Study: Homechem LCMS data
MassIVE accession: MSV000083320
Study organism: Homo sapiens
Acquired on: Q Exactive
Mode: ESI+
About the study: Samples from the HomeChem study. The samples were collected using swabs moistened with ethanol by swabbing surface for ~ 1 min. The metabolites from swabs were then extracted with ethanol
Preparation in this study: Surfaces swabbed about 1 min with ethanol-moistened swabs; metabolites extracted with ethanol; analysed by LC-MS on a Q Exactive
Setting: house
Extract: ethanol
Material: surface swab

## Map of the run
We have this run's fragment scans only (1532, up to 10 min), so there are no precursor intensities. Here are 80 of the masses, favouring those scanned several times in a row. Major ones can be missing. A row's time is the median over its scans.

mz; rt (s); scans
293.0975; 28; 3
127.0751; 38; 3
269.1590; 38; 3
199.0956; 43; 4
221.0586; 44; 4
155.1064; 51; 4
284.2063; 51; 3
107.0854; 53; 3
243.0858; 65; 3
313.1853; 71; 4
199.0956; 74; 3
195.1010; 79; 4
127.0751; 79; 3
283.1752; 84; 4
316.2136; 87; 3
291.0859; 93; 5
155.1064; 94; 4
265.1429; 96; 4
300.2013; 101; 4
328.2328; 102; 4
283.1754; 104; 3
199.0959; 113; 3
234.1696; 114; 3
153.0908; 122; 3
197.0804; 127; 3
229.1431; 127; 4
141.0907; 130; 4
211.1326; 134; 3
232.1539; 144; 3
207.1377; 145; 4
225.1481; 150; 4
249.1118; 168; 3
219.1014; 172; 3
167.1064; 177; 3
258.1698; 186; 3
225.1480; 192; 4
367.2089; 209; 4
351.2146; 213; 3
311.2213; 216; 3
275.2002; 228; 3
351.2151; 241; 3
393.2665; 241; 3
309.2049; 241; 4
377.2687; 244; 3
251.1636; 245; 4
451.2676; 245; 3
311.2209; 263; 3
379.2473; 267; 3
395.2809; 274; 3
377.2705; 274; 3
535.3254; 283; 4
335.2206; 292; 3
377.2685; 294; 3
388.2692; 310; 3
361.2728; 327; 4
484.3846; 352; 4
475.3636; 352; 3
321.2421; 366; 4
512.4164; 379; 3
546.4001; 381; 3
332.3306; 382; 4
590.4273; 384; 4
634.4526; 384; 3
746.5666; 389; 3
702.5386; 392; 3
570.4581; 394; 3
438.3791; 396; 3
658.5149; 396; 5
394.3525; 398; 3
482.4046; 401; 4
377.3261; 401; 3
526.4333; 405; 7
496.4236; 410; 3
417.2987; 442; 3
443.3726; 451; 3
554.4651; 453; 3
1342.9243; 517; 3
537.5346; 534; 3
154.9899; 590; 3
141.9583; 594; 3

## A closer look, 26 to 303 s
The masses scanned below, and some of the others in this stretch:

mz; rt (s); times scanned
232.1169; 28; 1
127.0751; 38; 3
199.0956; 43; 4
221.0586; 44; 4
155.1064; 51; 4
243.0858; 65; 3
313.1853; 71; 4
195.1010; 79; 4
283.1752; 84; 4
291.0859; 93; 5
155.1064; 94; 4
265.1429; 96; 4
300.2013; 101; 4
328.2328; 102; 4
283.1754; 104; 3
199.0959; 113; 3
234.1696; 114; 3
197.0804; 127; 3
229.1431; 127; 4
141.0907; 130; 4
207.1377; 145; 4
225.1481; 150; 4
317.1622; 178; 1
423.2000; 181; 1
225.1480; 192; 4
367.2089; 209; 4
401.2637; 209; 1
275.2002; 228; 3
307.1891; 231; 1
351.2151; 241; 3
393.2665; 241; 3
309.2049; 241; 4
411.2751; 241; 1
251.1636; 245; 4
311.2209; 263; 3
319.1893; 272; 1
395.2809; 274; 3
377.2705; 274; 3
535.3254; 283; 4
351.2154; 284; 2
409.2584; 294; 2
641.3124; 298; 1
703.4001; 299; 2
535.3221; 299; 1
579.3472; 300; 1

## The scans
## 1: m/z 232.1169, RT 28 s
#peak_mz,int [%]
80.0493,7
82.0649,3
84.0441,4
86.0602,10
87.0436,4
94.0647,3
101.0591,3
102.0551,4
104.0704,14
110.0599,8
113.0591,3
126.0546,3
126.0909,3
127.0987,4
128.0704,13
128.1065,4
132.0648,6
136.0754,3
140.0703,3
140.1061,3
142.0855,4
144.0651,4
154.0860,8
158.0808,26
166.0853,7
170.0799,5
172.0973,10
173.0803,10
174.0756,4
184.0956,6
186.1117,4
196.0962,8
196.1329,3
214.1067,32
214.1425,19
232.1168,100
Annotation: The ion is C10H18NO5+. Confidence 1.00.
Peak formulas, by exact mass: 232.1168 C10H18NO5+ (precursor); 214.1067 C10H16NO4+ (H2O lost); 196.0962 C10H14NO3+ (2 H2O lost); 186.1117 C9H16NO3+ (CH2O2 lost); 184.0956 C9H14NO3+ (CH4O2 lost); 174.0756 C7H12NO4+ (C3H6O lost); 173.0803 C8H13O4+ (C2H5NO lost); 172.0973 C8H14NO3+ (C2H4O2 lost); 170.0799 C8H12NO3+ (C2H6O2 lost); 166.0853 C9H12NO2+; 158.0808 C7H12NO3+ (C3H6O2 lost); 154.0860 C8H12NO2+ (C2H6O3 lost); 144.0651 C6H10NO3+ (C4H8O2 lost); 142.0855 C7H12NO2+ (C3H6O3 lost); 140.1061 C8H14NO+ (C2H4O4 lost); 140.0703 C7H10NO2+ (C3H8O3 lost); 136.0754 C8H10NO+; 132.0648 C5H10NO3+; 128.1065 C7H14NO+; 128.0704 C6H10NO2+; 126.0909 C7H12NO+; 126.0546 C6H8NO2+; 113.0591 C6H9O2+; 110.0599 C6H8NO+; 104.0704 C4H10NO2+; 102.0551 C4H8NO2+; 101.0591 C5H9O2+; 94.0647 C6H8N+; 87.0436 C4H7O2+; 86.0602 C4H8NO+; 84.0441 C4H6NO+; 82.0649 C5H8N+; 80.0493 C5H6N+

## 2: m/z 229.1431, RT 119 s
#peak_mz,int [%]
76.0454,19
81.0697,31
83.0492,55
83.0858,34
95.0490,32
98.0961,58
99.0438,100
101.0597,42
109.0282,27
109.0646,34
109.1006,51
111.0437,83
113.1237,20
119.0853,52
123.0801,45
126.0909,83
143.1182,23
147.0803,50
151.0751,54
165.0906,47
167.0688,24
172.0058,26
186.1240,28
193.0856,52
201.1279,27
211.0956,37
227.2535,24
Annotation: C12H21O4+; most likely C12H20O4 as [M+H]+. No structure assigned. Confidence 0.92.
Peak formulas, by exact mass: 165.0906 C10H13O2+; 151.0751 C9H11O2+; 147.0803 C10H11O+; 123.0801 C8H11O+; 119.0853 C9H11+; 111.0437 C6H7O2+; 109.1006 C8H13+; 109.0646 C7H9O+; 109.0282 C6H5O2+; 101.0597 C5H9O2+; 99.0438 C5H7O2+; 95.0490 C6H7O+; 83.0858 C6H11+; 83.0492 C5H7O+; 81.0697 C6H9+

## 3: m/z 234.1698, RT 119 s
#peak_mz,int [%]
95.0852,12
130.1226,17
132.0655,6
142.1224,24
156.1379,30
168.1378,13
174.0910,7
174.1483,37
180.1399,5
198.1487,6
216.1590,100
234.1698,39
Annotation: C11H24NO4+; most likely C11H23NO4 as [M+H]+. No structure assigned. Confidence 0.98.
Candidates for C11H23NO4 [M+H]+, with the chance of each: CCCCCC(O)C1NC(CO)C(O)C1O: 0.19; Sinbaglustat, CCCCCN1CC(O)C(O)C(O)C1CO: 0.07; something else: 0.74
Peak formulas, by exact mass: 234.1698 C11H24NO4+ (precursor); 216.1590 C11H22NO3+ (H2O lost); 198.1487 C11H20NO2+ (2 H2O lost); 174.1483 C9H20NO2+ (C2H4O2 lost); 168.1378 C10H18NO+; 156.1379 C9H18NO+ (C2H6O3 lost); 142.1224 C8H16NO+ (C3H8O3 lost); 132.0655 C5H10NO3+; 130.1226 C7H16NO+; 95.0852 C7H11+

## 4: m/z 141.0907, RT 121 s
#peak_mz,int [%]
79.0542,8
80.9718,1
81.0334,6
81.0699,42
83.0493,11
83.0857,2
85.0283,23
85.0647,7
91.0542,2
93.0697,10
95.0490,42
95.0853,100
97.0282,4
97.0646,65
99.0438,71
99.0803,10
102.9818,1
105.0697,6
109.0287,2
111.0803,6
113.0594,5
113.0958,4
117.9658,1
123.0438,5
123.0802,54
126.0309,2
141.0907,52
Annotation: The ion is C8H13O2+. Confidence 1.00.
Candidates, with the chance of each: 3-(oxan-2-yl)propanoic acid, O=C(O)CCC1CCCCO1 as [M+H-H2O]+: 0.22; Dimedone, CC1(C)CC(=O)CC(=O)C1 as [M+H]+: 0.10; 5-(1-hydroxy-2-methylpropyl)oxolan-2-one, CC(C)C(O)C1CCC(=O)O1 as [M+H-H2O]+: 0.06; something else: 0.62
Peak formulas, by exact mass: 141.0907 C8H13O2+ (precursor); 123.0802 C8H11O+ (H2O lost); 113.0594 C6H9O2+ (C2H4 lost); 111.0803 C7H11O+ (CH2O lost); 105.0697 C8H9+ (2 H2O lost); 99.0803 C6H11O+ (C2H2O lost); 99.0438 C5H7O2+ (C3H6 lost); 97.0646 C6H9O+ (C2H4O lost); 95.0853 C7H11+ (CH2O2 lost); 95.0490 C6H7O+ (C2H6O lost); 93.0697 C7H9+ (CH4O2 lost); 85.0647 C5H9O+ (C3H4O lost); 85.0283 C4H5O2+ (C4H8 lost); 83.0493 C5H7O+ (C3H6O lost); 81.0699 C6H9+ (C2H4O2 lost); 81.0334 C5H5O+ (C3H8O lost); 79.0542 C6H7+ (C2H6O2 lost)

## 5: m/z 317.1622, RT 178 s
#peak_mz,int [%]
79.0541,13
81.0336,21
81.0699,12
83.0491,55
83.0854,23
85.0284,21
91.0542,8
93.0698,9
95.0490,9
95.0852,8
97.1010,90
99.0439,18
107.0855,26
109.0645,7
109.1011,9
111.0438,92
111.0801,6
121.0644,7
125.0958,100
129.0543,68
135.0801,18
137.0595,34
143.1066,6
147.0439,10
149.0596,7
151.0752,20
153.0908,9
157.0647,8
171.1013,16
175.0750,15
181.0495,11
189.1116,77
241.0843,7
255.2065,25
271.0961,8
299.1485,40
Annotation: Formula only (level 4): C14H25N2O4P, [M+H]+.
Peak formulas, by exact mass: 157.0647 C11H9O+; 135.0801 C9H11O+; 125.0958 C8H13O+; 121.0644 C8H9O+; 111.0801 C7H11O+; 109.1011 C8H13+; 109.0645 C7H9O+; 107.0855 C8H11+; 97.1010 C7H13+; 95.0852 C7H11+; 95.0490 C6H7O+; 93.0698 C7H9+; 91.0542 C7H7+; 83.0854 C6H11+; 83.0491 C5H7O+; 81.0699 C6H9+; 81.0336 C5H5O+; 79.0541 C6H7+

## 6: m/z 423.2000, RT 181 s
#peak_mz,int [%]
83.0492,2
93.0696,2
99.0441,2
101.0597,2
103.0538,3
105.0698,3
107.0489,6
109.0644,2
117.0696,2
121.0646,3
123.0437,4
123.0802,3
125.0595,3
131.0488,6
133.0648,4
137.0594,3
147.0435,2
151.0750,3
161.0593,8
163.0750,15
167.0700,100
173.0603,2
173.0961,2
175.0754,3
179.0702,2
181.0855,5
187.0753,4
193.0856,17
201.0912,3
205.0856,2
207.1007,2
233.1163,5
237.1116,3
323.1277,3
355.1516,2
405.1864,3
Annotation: The ion is C22H31O8+. Confidence 1.00.
Peak formulas, by exact mass: 233.1163 C14H17O3+; 193.0856 C11H13O3+; 181.0855 C10H13O3+; 167.0700 C9H11O3+; 163.0750 C10H11O2+; 161.0593 C10H9O2+; 131.0488 C9H7O+; 107.0489 C7H7O+

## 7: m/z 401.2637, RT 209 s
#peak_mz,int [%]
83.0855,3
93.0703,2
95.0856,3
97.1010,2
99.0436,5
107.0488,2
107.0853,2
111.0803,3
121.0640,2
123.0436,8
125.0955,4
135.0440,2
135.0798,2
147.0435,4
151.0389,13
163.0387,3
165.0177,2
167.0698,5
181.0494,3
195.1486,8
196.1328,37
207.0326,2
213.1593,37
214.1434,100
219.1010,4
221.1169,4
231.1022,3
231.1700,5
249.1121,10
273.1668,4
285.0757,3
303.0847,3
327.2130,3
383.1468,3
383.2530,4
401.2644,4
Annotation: C20H37N2O6+; most likely C20H36N2O6 as [M+H]+. No structure assigned. Confidence 0.93.
Candidates for C20H36N2O6 [M+H]+, with the chance of each: 9-[2-(8-carboxyoctanoylamino)ethylamino]-9-oxononanoic acid, O=C(O)CCCCCCCC(=O)NCCNC(=O)CCCCCCCC(=O)O: 0.50; something else: 0.50
Peak formulas, by exact mass: 401.2644 C20H37N2O6+ (precursor); 383.2530 C20H35N2O5+ (H2O lost); 231.1700 C11H23N2O3+; 214.1434 C11H20NO3+; 213.1593 C11H21N2O2+; 196.1328 C11H18NO2+; 195.1486 C11H19N2O+; 167.0698 C9H11O3+; 151.0389 C8H7O3+; 123.0436 C7H7O2+; 99.0436 C5H7O2+

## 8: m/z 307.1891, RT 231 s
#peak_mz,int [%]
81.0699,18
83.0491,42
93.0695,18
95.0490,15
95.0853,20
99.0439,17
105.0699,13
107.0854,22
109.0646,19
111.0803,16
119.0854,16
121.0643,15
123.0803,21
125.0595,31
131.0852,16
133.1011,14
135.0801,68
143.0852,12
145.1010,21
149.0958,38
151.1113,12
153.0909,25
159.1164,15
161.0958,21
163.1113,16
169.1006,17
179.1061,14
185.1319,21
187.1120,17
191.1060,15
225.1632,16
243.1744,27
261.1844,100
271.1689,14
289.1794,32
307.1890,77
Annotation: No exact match. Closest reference: 12,15-dihydroxy-7-methyl-8-oxabicyclo[11.3.0]hexadeca-2,10-dien-9-one, CC1CCCC=CC2CC(O)CC2C(O)C=CC(=O)O1 ([M+H-H2O]+ 263.1642), shifted by +44.0262 (+C2H4O). 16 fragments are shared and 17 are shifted. Ion formula C18H27O4+. The link is tentative.
Peak formulas, by exact mass: 307.1890 C18H27O4+ (precursor); 289.1794 C18H25O3+ (H2O lost); 271.1689 C18H23O2+ (2 H2O lost); 261.1844 C17H25O2+ (CH2O2 lost); 243.1744 C17H23O+ (CH2O2 + H2O lost); 191.1060 C12H15O2+; 187.1120 C13H15O+; 185.1319 C14H17+; 179.1061 C11H15O2+; 163.1113 C11H15O+; 161.0958 C11H13O+; 159.1164 C12H15+; 151.1113 C10H15O+; 149.0958 C10H13O+; 145.1010 C11H13+; 143.0852 C11H11+; 135.0801 C9H11O+; 133.1011 C10H13+; 131.0852 C10H11+; 125.0595 C7H9O2+; 123.0803 C8H11O+; 121.0643 C8H9O+; 119.0854 C9H11+; 111.0803 C7H11O+; 109.0646 C7H9O+; 107.0854 C8H11+; 105.0699 C8H9+; 95.0853 C7H11+; 95.0490 C6H7O+; 93.0695 C7H9+; 83.0491 C5H7O+; 81.0699 C6H9+

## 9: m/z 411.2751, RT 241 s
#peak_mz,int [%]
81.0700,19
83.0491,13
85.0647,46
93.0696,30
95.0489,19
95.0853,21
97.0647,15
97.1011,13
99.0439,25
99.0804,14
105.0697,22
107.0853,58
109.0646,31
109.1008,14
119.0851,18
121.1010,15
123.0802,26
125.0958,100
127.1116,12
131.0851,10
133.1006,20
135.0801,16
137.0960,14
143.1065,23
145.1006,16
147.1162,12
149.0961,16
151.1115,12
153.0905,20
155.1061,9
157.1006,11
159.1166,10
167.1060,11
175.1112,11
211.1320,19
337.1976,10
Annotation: Ion formula probably C23H39O6+. Another ion of the same compound would help confirm this. Confidence 0.76.
Peak formulas, by exact mass: 211.1320 C12H19O3+; 175.1112 C12H15O+; 167.1060 C10H15O2+; 159.1166 C12H15+; 157.1006 C12H13+; 155.1061 C9H15O2+; 153.0905 C9H13O2+; 151.1115 C10H15O+; 149.0961 C10H13O+; 147.1162 C11H15+; 145.1006 C11H13+; 143.1065 C8H15O2+; 137.0960 C9H13O+; 135.0801 C9H11O+; 133.1006 C10H13+; 131.0851 C10H11+; 127.1116 C8H15O+; 125.0958 C8H13O+; 123.0802 C8H11O+; 121.1010 C9H13+; 119.0851 C9H11+; 109.1008 C8H13+; 109.0646 C7H9O+; 107.0853 C8H11+; 105.0697 C8H9+; 99.0804 C6H11O+; 99.0439 C5H7O2+; 97.1011 C7H13+; 97.0647 C6H9O+; 95.0853 C7H11+; 95.0489 C6H7O+; 93.0696 C7H9+; 85.0647 C5H9O+; 83.0491 C5H7O+; 81.0700 C6H9+

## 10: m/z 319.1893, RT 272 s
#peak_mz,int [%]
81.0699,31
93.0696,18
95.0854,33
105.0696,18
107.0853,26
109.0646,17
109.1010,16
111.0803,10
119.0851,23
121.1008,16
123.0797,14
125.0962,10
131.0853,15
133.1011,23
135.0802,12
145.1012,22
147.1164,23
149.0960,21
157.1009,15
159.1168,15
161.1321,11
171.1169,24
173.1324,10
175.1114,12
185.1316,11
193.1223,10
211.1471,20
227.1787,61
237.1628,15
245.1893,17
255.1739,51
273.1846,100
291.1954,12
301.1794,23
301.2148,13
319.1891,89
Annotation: Level 4: C19H26O4 | [M+H]+.
Peak formulas, by exact mass: 319.1891 C19H27O4+ (precursor); 301.1794 C19H25O3+ (H2O lost); 291.1954 C18H27O3+ (CO lost); 273.1846 C18H25O2+ (CH2O2 lost); 255.1739 C18H23O+ (CH2O2 + H2O lost); 245.1893 C17H25O+ (C2H2O3 lost); 237.1628 C18H21+; 227.1787 C17H23+ (C2H4O4 lost); 211.1471 C16H19+; 193.1223 C12H17O2+; 185.1316 C14H17+; 175.1114 C12H15O+; 173.1324 C13H17+; 171.1169 C13H15+; 161.1321 C12H17+; 159.1168 C12H15+; 157.1009 C12H13+; 149.0960 C10H13O+; 147.1164 C11H15+; 145.1012 C11H13+; 135.0802 C9H11O+; 133.1011 C10H13+; 131.0853 C10H11+; 125.0962 C8H13O+; 123.0797 C8H11O+; 121.1008 C9H13+; 119.0851 C9H11+; 111.0803 C7H11O+; 109.1010 C8H13+; 109.0646 C7H9O+; 107.0853 C8H11+; 105.0696 C8H9+; 95.0854 C7H11+; 93.0696 C7H9+; 81.0699 C6H9+

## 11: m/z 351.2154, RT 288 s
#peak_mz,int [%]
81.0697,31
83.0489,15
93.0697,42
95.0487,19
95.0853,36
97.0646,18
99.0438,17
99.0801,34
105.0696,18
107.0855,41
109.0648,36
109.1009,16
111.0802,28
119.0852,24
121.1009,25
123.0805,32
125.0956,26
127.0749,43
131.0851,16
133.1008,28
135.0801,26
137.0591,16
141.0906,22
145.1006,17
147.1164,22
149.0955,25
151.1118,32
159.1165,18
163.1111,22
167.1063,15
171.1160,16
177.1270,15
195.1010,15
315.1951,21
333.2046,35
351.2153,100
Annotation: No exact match. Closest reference: FA 18:2;O3 ([M+H-2H2O]+ 293.2111), shifted by +58.0055 (+C2H2O2). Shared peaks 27, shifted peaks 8. That gives C20H31O5+. The formula is firmer than the structure.
Peak formulas, by exact mass: 351.2153 C20H31O5+ (precursor); 333.2046 C20H29O4+ (H2O lost); 315.1951 C20H27O3+ (2 H2O lost); 195.1010 C11H15O3+; 171.1160 C13H15+; 167.1063 C10H15O2+; 163.1111 C11H15O+; 159.1165 C12H15+; 151.1118 C10H15O+; 149.0955 C10H13O+; 147.1164 C11H15+; 145.1006 C11H13+; 141.0906 C8H13O2+; 137.0591 C8H9O2+; 135.0801 C9H11O+; 133.1008 C10H13+; 131.0851 C10H11+; 127.0749 C7H11O2+; 125.0956 C8H13O+; 123.0805 C8H11O+; 121.1009 C9H13+; 119.0852 C9H11+; 109.1009 C8H13+; 109.0648 C7H9O+; 107.0855 C8H11+; 105.0696 C8H9+; 97.0646 C6H9O+; 95.0853 C7H11+; 95.0487 C6H7O+; 93.0697 C7H9+; 81.0697 C6H9+

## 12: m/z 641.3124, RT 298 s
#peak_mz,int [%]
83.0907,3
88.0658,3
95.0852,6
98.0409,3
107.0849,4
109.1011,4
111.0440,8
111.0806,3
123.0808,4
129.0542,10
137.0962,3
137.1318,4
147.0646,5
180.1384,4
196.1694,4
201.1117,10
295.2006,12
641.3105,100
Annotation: C30H50NaO13+; most likely C30H50O13 as [M+Na]+. No structure assigned. Another ion of the same compound would help confirm this. Confidence 0.89.
Peak formulas, by exact mass: 641.3105 C30H50NaO13+ (precursor); 201.1117 C10H17O4+; 147.0646 C6H11O4+; 137.1318 C10H17+; 137.0962 C9H13O+; 129.0542 C6H9O3+; 123.0808 C8H11O+; 111.0806 C7H11O+; 111.0440 C6H7O2+; 109.1011 C8H13+; 107.0849 C8H11+; 95.0852 C7H11+

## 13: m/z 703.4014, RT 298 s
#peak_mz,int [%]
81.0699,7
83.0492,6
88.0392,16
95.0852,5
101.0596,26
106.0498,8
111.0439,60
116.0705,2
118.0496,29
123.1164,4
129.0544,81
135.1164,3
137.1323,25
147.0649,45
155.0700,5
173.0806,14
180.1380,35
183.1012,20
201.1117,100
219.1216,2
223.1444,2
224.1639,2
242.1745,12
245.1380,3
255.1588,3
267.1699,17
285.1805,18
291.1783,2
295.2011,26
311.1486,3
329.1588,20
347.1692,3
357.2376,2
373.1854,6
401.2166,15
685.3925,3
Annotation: Small ions: 173.0806 C8H13O4+, 155.0700 C8H11O3+, 147.0649 C6H11O4+, 137.1323 C10H17+, 129.0544 C6H9O3+, 118.0496 C4H8NO3+, 111.0439 C6H7O2+, 106.0498 C3H8NO3+, 101.0596 C5H9O2+, 95.0852 C7H11+, 88.0392 C3H6NO2+, 83.0492 C5H7O+, 81.0699 C6H9+. Candidate ion formulas, none certain: C34H59N2O13+, score 0.21.

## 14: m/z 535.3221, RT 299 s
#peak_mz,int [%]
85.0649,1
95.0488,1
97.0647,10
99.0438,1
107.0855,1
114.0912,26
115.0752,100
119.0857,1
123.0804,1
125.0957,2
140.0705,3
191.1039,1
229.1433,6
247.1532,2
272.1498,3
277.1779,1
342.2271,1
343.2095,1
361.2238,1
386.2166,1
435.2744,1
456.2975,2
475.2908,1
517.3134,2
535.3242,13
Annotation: Ion formula probably C28H48NaO8+. A better scan would help confirm this. Confidence 0.63.
Peak formulas, by exact mass: 535.3242 C28H48NaO8+ (precursor); 229.1433 C12H21O4+; 115.0752 C6H11O2+; 97.0647 C6H9O+

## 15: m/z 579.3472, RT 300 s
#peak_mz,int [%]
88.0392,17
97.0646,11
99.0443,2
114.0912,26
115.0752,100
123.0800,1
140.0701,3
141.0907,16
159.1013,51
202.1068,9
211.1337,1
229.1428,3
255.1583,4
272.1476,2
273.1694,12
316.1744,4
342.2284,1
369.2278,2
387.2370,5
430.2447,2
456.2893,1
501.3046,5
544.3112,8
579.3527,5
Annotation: Small ions: 159.1013 C8H15O3+, 141.0907 C8H13O2+, 115.0752 C6H11O2+, 114.0912 C6H12NO+, 97.0646 C6H9O+, 88.0392 C3H6NO2+. Candidate ion formulas, none certain: C27H51N2O11+, score 0.20.

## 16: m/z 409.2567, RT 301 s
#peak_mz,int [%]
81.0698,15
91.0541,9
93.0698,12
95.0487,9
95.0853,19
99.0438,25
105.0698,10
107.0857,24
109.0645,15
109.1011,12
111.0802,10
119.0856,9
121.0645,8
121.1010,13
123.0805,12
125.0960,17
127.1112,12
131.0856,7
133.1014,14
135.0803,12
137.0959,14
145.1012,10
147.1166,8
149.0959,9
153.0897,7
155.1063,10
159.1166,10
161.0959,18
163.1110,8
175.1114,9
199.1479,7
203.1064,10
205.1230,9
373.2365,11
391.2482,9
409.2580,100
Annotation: The ion is C23H37O6+. A better scan would help confirm this. Confidence 0.91.
Peak formulas, by exact mass: 409.2580 C23H37O6+ (precursor); 391.2482 C23H35O5+ (H2O lost); 373.2365 C23H33O4+ (2 H2O lost); 203.1064 C13H15O2+; 199.1479 C15H19+; 175.1114 C12H15O+; 163.1110 C11H15O+; 161.0959 C11H13O+; 159.1166 C12H15+; 155.1063 C9H15O2+; 153.0897 C9H13O2+; 149.0959 C10H13O+; 147.1166 C11H15+; 145.1012 C11H13+; 137.0959 C9H13O+; 135.0803 C9H11O+; 133.1014 C10H13+; 131.0856 C10H11+; 127.1112 C8H15O+; 125.0960 C8H13O+; 123.0805 C8H11O+; 121.1010 C9H13+; 121.0645 C8H9O+; 119.0856 C9H11+; 111.0802 C7H11O+; 109.1011 C8H13+; 109.0645 C7H9O+; 107.0857 C8H11+; 105.0698 C8H9+; 99.0438 C5H7O2+; 95.0853 C7H11+; 95.0487 C6H7O+; 93.0698 C7H9+; 91.0541 C7H7+; 81.0698 C6H9+

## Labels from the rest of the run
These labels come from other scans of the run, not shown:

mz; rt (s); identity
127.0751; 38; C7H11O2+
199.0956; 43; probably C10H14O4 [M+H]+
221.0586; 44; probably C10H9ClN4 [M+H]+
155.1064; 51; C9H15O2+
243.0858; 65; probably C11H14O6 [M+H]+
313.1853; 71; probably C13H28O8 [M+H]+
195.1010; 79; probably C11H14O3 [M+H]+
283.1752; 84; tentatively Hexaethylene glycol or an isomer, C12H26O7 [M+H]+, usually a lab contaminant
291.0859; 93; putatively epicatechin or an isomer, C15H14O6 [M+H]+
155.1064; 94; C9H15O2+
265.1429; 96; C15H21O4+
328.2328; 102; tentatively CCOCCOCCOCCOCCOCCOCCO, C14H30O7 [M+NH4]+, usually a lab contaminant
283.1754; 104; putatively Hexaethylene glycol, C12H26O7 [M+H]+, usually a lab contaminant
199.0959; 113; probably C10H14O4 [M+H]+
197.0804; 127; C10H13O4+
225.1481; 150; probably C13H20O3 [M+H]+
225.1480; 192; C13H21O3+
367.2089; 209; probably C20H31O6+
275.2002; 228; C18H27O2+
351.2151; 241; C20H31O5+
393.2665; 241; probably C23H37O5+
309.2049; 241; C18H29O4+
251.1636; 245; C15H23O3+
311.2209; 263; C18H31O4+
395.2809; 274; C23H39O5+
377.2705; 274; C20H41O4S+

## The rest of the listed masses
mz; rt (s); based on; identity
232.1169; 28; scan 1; C10H18NO5+
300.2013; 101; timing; probably [M+NH4]+ of the molecule that gives 283.1754 (putatively Hexaethylene glycol), usually a lab contaminant
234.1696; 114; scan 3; probably C11H23NO4 [M+H]+
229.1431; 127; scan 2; probably C12H20O4 [M+H]+
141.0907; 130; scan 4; C8H13O2+
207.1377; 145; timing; probably [M+H-H2O]+ of the molecule that gives 225.1481 (C13H20O3)
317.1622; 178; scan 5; probably C14H25N2O4P [M+H]+
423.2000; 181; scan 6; C22H31O8+
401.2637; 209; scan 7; probably C20H36N2O6 [M+H]+
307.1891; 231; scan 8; C18H27O4+
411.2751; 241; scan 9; tentatively C23H39O6+
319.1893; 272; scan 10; probably C19H26O4 [M+H]+
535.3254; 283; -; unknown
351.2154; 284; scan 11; C20H31O5+
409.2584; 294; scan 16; probably C23H37O6+
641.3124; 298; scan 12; probably C30H50O13 [M+Na]+
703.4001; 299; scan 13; unknown
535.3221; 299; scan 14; tentatively C28H48NaO8+
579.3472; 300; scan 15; unknown

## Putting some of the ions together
- At 104 s, 2 masses probably come from one molecule, putatively Hexaethylene glycol (C12H26O7), usually a lab contaminant: 283.1754 [M+H]+ and 300.2013 [M+NH4]+.
- At 150 s, 2 masses probably come from one molecule, C13H20O3: 225.1481 [M+H]+ and 207.1377 [M+H-H2O]+.